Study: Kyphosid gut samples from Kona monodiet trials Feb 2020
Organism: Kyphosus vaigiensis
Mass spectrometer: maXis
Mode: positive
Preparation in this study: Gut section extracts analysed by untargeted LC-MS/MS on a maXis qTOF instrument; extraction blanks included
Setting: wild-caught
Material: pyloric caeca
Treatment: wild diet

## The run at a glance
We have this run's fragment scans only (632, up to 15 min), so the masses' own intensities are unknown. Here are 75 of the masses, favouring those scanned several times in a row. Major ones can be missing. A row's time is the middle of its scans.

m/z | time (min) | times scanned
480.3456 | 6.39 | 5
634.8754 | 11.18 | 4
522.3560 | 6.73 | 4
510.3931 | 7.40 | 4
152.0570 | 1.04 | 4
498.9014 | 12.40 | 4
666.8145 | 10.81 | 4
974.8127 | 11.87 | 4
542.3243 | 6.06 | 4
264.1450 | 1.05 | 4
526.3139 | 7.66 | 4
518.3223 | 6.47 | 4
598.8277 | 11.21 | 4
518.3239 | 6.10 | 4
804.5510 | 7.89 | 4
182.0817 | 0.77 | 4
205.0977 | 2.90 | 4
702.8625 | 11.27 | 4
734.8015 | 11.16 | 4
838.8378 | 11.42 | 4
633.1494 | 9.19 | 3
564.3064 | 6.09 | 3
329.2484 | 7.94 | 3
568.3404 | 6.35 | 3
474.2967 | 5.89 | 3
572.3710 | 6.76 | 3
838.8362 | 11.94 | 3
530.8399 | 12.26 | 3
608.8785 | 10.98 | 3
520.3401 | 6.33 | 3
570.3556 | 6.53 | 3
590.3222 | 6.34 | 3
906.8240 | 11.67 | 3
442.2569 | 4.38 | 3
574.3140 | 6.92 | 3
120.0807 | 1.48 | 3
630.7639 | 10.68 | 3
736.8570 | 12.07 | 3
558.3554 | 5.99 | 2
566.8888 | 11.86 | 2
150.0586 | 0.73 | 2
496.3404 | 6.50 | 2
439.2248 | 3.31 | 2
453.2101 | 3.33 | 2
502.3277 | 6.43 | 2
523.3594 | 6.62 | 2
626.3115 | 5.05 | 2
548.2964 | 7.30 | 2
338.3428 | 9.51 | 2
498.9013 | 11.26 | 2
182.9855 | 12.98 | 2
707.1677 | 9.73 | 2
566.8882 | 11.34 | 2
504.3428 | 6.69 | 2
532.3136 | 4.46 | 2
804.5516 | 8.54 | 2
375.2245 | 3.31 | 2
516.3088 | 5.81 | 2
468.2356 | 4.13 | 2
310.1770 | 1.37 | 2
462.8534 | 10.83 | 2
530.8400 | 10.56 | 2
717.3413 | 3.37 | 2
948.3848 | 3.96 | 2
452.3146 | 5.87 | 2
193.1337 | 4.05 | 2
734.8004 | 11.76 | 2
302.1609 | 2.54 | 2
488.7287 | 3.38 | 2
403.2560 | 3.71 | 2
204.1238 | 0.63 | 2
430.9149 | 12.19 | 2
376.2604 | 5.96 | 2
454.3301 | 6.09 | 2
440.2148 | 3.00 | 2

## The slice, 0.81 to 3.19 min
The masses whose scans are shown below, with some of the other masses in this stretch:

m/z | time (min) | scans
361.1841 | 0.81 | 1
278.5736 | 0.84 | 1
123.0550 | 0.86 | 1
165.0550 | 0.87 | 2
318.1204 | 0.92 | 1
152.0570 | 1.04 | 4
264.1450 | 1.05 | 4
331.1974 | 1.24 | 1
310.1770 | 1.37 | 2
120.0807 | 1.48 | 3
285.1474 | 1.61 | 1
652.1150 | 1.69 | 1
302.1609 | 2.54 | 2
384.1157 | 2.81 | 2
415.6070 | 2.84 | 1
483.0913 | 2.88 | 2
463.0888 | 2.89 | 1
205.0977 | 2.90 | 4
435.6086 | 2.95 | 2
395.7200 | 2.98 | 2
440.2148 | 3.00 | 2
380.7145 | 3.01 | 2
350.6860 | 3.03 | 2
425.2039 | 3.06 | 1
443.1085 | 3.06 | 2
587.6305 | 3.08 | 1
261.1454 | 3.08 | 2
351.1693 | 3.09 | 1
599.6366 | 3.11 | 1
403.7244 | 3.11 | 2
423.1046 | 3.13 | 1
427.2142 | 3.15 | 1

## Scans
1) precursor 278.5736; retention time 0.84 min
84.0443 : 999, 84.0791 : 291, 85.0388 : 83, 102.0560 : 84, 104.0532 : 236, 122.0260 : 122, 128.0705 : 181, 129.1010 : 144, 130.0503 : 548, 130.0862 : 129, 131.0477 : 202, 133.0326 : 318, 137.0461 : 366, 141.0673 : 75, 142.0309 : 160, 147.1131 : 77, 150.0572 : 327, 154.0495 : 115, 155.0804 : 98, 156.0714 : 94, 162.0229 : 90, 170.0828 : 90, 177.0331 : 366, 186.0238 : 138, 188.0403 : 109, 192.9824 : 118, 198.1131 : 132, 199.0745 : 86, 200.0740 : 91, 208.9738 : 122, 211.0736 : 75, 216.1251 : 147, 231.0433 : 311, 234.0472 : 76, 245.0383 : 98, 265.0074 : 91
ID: No confident match or formula.

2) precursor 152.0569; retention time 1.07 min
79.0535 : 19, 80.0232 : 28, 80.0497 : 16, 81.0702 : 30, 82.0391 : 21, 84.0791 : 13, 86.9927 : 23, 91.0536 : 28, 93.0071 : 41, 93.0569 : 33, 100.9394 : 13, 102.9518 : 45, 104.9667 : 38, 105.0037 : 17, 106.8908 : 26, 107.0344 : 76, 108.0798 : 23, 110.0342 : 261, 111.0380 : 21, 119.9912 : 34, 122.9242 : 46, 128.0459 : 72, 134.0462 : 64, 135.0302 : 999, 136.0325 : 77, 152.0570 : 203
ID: The ion is C5H6N5O+. This scan alone may not settle the call. Estimated probability 0.98.
Assigned peaks:
152.0570 C5H6N5O+ precursor
135.0302 C5H3N4O+ (NH3 lost)
134.0462 C5H4N5+ (H2O lost)
110.0342 C4H4N3O+ (CH2N2 lost)
107.0344 C4H3N4+ (CH3NO lost)

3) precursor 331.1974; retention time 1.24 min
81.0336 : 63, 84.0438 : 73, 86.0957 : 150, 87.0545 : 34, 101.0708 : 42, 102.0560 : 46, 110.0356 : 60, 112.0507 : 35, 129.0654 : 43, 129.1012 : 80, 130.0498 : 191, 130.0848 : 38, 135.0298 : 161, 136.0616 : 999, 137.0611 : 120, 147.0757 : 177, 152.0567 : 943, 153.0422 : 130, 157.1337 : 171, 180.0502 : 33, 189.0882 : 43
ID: Fragments with one fitting formula: 157.1337 C8H17N2O+, 147.0757 C5H11N2O3+, 130.0498 C5H8NO3+, 86.0957 C5H12N+, 84.0438 C4H6NO+, 81.0336 C5H5O+. Possible markers: 86.0957 (leucine or isoleucine immonium).

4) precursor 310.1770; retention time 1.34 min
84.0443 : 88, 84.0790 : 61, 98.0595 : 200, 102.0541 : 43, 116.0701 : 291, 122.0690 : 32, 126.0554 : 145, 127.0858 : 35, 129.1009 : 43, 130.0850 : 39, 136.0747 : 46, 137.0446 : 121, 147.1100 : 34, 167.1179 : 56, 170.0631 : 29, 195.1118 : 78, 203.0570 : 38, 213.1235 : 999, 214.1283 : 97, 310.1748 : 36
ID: Tentatively Pro-Pro-Pro, O=C(O)C1CCCN1C(=O)C1CCCN1C(=O)C1CCCN1 or a related isomer (C15H23N3O4, [M+H]+). This scan alone may not settle the call. Estimated probability 0.67.
Assigned peaks:
310.1748 C15H24N3O4+ precursor
213.1235 C10H17N2O3+ (C5H7NO lost)
195.1118 C10H15N2O2+ (C5H9NO2 lost)
167.1179 C9H15N2O+ (C6H9NO3 lost)
136.0747 C8H10NO+ (C7H14N2O3 lost)
126.0554 C6H8NO2+ (C9H16N2O2 lost)
116.0701 C5H10NO2+ (C10H14N2O2 lost)
102.0541 C4H8NO2+
98.0595 C5H8NO+
84.0443 C4H6NO+

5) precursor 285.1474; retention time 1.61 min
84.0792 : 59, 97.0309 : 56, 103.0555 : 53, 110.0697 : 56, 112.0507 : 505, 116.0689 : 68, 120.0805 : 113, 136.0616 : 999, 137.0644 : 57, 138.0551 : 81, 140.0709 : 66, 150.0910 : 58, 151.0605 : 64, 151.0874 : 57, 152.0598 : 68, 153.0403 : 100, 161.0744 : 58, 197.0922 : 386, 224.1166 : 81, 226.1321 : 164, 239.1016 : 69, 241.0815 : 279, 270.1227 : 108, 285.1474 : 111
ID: Fragments with one fitting formula: 120.0805 C8H10N+.

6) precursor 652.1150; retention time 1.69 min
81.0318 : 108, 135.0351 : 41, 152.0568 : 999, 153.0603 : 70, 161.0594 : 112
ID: Tentatively Cc1cn(C2CC(O)C(COP(=O)(O)OC3CC(n4cnc5c(=O)[nH]c(N)nc54)OC3COP(=O)(O)O)O2)c(=O)[nH]c1=O or a related isomer (C20H27N7O14P2, [M+H]+). Estimated probability 0.52.
Assigned peaks:
152.0568 C5H6N5O+
81.0318 C3H3N3+•
Possible structures for C20H27N7O14P2 [M+H]+ (probability):
Cc1cn(C2CC(O)C(COP(=O)(O)OC3CC(n4cnc5c(=O)[nH]c(N)nc54)OC3COP(=O)(O)O)O2)c(=O)[nH]c1=O: 0.42
Cc1cn(C2CC(OP(=O)(O)OCC3OC(n4cnc5c(=O)[nH]c(N)nc54)CC3O)C(COP(=O)(O)O)O2)c(=O)[nH]c1=O: 0.18
Cc1cn(C2CC(OP(=O)(O)O)C(COP(=O)(O)O)(CC3OC(n4cnc5c(=O)[nH]c(N)nc54)CC3O)O2)c(=O)[nH]c1=O: 0.03
none of these: 0.37

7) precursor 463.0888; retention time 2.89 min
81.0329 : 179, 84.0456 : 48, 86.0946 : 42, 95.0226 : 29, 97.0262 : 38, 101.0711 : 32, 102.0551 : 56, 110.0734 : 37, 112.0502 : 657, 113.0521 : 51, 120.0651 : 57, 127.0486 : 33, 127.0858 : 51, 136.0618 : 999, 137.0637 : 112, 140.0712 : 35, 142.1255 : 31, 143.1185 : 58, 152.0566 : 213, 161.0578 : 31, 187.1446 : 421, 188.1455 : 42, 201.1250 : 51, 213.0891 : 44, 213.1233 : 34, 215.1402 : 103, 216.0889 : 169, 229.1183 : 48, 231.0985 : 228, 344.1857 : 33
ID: Fragments with one fitting formula: 143.1185 C7H15N2O+, 120.0651 C4H10NO3+, 102.0551 C4H8NO2+.

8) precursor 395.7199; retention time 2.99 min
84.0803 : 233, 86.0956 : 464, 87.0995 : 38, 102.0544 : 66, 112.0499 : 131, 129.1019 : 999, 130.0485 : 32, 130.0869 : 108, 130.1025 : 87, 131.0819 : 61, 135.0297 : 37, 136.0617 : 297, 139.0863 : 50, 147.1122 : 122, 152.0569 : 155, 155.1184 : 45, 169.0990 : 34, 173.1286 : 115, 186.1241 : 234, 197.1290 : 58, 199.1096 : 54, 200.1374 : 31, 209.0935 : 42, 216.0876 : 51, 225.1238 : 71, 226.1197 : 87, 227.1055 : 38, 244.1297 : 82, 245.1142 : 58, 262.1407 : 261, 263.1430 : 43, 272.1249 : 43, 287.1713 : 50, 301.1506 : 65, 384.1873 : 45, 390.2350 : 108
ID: Fragments with one fitting formula: 147.1122 C6H15N2O2+, 130.0869 C6H12NO2+, 112.0499 C4H6N3O+, 102.0544 C4H8NO2+, 86.0956 C5H12N+, 84.0803 C5H10N+. Possible markers: 86.0956 (leucine or isoleucine immonium), 84.0803 (lysine or pipecolate immonium).

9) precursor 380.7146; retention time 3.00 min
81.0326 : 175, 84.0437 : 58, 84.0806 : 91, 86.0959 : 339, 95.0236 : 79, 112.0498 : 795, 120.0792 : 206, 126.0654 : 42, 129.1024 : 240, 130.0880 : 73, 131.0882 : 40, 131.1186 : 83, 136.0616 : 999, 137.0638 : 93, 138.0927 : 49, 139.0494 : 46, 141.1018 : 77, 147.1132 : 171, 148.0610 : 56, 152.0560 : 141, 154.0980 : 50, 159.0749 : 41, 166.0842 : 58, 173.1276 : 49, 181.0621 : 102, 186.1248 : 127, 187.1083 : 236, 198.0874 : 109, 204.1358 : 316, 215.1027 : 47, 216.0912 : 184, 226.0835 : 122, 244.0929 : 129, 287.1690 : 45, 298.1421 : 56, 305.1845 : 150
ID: Fragments with one fitting formula: 131.1186 C6H15N2O+, 129.1024 C6H13N2O+, 112.0498 C4H6N3O+, 95.0236 C4H3N2O+, 86.0959 C5H12N+, 84.0806 C5H10N+, 84.0437 C4H6NO+. Possible markers: 86.0959 (leucine or isoleucine immonium).

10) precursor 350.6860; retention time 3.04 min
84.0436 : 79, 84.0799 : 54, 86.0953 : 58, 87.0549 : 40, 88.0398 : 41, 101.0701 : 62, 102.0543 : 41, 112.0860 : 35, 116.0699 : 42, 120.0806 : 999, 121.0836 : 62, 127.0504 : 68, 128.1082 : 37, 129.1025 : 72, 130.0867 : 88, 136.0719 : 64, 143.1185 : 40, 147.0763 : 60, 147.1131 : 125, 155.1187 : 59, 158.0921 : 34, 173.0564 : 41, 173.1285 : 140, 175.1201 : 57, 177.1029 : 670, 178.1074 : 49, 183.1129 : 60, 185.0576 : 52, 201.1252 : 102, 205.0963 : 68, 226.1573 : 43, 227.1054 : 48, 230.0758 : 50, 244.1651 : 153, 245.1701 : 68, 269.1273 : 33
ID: Fragments with one fitting formula: 130.0867 C6H12NO2+, 129.1025 C6H13N2O+, 120.0806 C8H10N+, 101.0701 C4H9N2O+, 84.0799 C5H10N+, 84.0436 C4H6NO+. Possible markers: 120.0806 (phenylalanine immonium).

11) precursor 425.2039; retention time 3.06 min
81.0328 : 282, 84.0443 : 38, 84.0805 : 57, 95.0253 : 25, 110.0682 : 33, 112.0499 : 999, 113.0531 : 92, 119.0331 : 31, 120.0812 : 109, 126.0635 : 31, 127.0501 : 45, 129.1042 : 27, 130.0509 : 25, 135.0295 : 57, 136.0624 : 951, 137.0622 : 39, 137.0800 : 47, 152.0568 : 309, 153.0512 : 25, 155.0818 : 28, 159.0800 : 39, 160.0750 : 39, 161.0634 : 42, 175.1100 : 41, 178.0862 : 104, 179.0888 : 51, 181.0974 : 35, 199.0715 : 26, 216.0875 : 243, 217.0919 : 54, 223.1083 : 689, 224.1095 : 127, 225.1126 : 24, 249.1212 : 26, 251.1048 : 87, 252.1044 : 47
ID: Fragments with one fitting formula: 120.0812 C8H10N+, 112.0499 C4H6N3O+, 84.0805 C5H10N+.

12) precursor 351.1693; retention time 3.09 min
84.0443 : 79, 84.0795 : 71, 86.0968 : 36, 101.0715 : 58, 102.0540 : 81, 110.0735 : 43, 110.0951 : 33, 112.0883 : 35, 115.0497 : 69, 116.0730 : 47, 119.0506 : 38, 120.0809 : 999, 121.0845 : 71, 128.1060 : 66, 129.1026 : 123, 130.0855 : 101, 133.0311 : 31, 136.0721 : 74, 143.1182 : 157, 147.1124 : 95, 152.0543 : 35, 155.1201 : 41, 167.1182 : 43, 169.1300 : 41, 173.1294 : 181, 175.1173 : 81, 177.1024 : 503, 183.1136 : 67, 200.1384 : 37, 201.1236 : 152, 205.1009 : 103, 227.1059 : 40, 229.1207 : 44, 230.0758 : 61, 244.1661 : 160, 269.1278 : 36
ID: Fragments with one fitting formula: 147.1124 C6H15N2O2+, 143.1182 C7H15N2O+, 129.1026 C6H13N2O+, 120.0809 C8H10N+, 115.0497 C4H7N2O2+, 102.0540 C4H8NO2+, 101.0715 C4H9N2O+, 84.0443 C4H6NO+. Possible markers: 120.0809 (phenylalanine immonium).

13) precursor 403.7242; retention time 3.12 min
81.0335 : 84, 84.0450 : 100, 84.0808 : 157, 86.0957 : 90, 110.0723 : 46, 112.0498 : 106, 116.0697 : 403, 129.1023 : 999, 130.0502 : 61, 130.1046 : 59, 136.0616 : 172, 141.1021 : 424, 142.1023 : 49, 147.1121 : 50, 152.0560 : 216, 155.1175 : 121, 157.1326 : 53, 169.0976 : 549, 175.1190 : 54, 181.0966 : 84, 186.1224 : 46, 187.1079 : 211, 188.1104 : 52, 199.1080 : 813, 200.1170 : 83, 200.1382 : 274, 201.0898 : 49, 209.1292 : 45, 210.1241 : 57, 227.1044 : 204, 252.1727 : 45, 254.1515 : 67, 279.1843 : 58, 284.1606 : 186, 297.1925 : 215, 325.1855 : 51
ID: Fragments with one fitting formula: 130.0502 C5H8NO3+, 129.1023 C6H13N2O+, 116.0697 C5H10NO2+, 112.0498 C4H6N3O+, 86.0957 C5H12N+, 84.0808 C5H10N+, 84.0450 C4H6NO+. Possible markers: 84.0808 (lysine or pipecolate immonium).

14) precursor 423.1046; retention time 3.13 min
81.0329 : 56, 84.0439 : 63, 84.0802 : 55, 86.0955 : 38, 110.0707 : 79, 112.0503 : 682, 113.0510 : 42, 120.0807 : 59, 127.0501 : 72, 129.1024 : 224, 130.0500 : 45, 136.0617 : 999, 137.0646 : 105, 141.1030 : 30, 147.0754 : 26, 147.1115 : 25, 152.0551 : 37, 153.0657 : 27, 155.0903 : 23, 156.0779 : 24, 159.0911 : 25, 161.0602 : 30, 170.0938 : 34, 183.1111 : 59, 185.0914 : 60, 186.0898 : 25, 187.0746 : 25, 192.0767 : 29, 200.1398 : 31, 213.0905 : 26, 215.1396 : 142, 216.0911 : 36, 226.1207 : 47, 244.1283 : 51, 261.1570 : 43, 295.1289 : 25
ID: Fragments with one fitting formula: 129.1024 C6H13N2O+, 127.0501 C5H7N2O2+, 120.0807 C8H10N+, 110.0707 C5H8N3+, 84.0802 C5H10N+, 84.0439 C4H6NO+.

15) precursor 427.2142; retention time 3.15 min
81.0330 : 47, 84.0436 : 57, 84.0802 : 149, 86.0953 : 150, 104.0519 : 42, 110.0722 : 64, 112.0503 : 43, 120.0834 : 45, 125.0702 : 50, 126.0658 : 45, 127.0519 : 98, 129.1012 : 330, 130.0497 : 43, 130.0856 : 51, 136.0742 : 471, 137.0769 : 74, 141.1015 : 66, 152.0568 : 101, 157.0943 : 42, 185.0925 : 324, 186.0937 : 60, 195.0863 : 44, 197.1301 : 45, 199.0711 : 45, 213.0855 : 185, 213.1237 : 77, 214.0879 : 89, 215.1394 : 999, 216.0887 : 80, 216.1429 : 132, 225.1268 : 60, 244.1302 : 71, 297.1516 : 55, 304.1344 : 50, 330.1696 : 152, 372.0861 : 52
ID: Fragments with one fitting formula: 86.0953 C5H12N+, 84.0802 C5H10N+, 84.0436 C4H6NO+.

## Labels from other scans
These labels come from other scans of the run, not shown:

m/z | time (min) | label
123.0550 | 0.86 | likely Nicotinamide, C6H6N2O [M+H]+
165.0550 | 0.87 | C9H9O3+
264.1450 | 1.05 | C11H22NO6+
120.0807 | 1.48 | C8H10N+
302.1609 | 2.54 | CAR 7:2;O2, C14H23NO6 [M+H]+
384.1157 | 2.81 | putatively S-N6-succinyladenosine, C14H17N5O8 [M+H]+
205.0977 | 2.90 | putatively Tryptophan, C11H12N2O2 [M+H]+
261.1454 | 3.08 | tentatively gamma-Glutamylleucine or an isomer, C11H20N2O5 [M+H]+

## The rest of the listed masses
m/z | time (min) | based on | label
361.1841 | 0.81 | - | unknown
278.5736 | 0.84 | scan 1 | unknown
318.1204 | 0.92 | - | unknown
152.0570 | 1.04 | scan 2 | probably C5H6N5O+
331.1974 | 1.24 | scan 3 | unknown
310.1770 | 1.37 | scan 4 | tentatively Pro-Pro-Pro or an isomer, C15H23N3O4 [M+H]+
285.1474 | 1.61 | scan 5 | unknown
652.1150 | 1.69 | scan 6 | tentatively Cc1cn(C2CC(O)C(COP(=O)(O)OC3CC(n4cnc5c(=O)[nH]c(N)nc54)OC3COP(=O)(O)O)O2)c(=O)[nH]c1=O or an isomer, C20H27N7O14P2 [M+H]+
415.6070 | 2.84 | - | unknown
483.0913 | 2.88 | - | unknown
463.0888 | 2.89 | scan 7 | unknown
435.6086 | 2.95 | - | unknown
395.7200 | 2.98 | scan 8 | unknown
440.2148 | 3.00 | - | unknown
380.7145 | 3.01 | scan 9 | unknown
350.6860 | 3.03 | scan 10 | unknown
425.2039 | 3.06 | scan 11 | unknown
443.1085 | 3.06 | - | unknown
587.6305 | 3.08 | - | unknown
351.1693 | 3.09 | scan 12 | unknown
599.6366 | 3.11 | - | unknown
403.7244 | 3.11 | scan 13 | unknown
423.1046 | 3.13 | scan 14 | unknown
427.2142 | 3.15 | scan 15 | unknown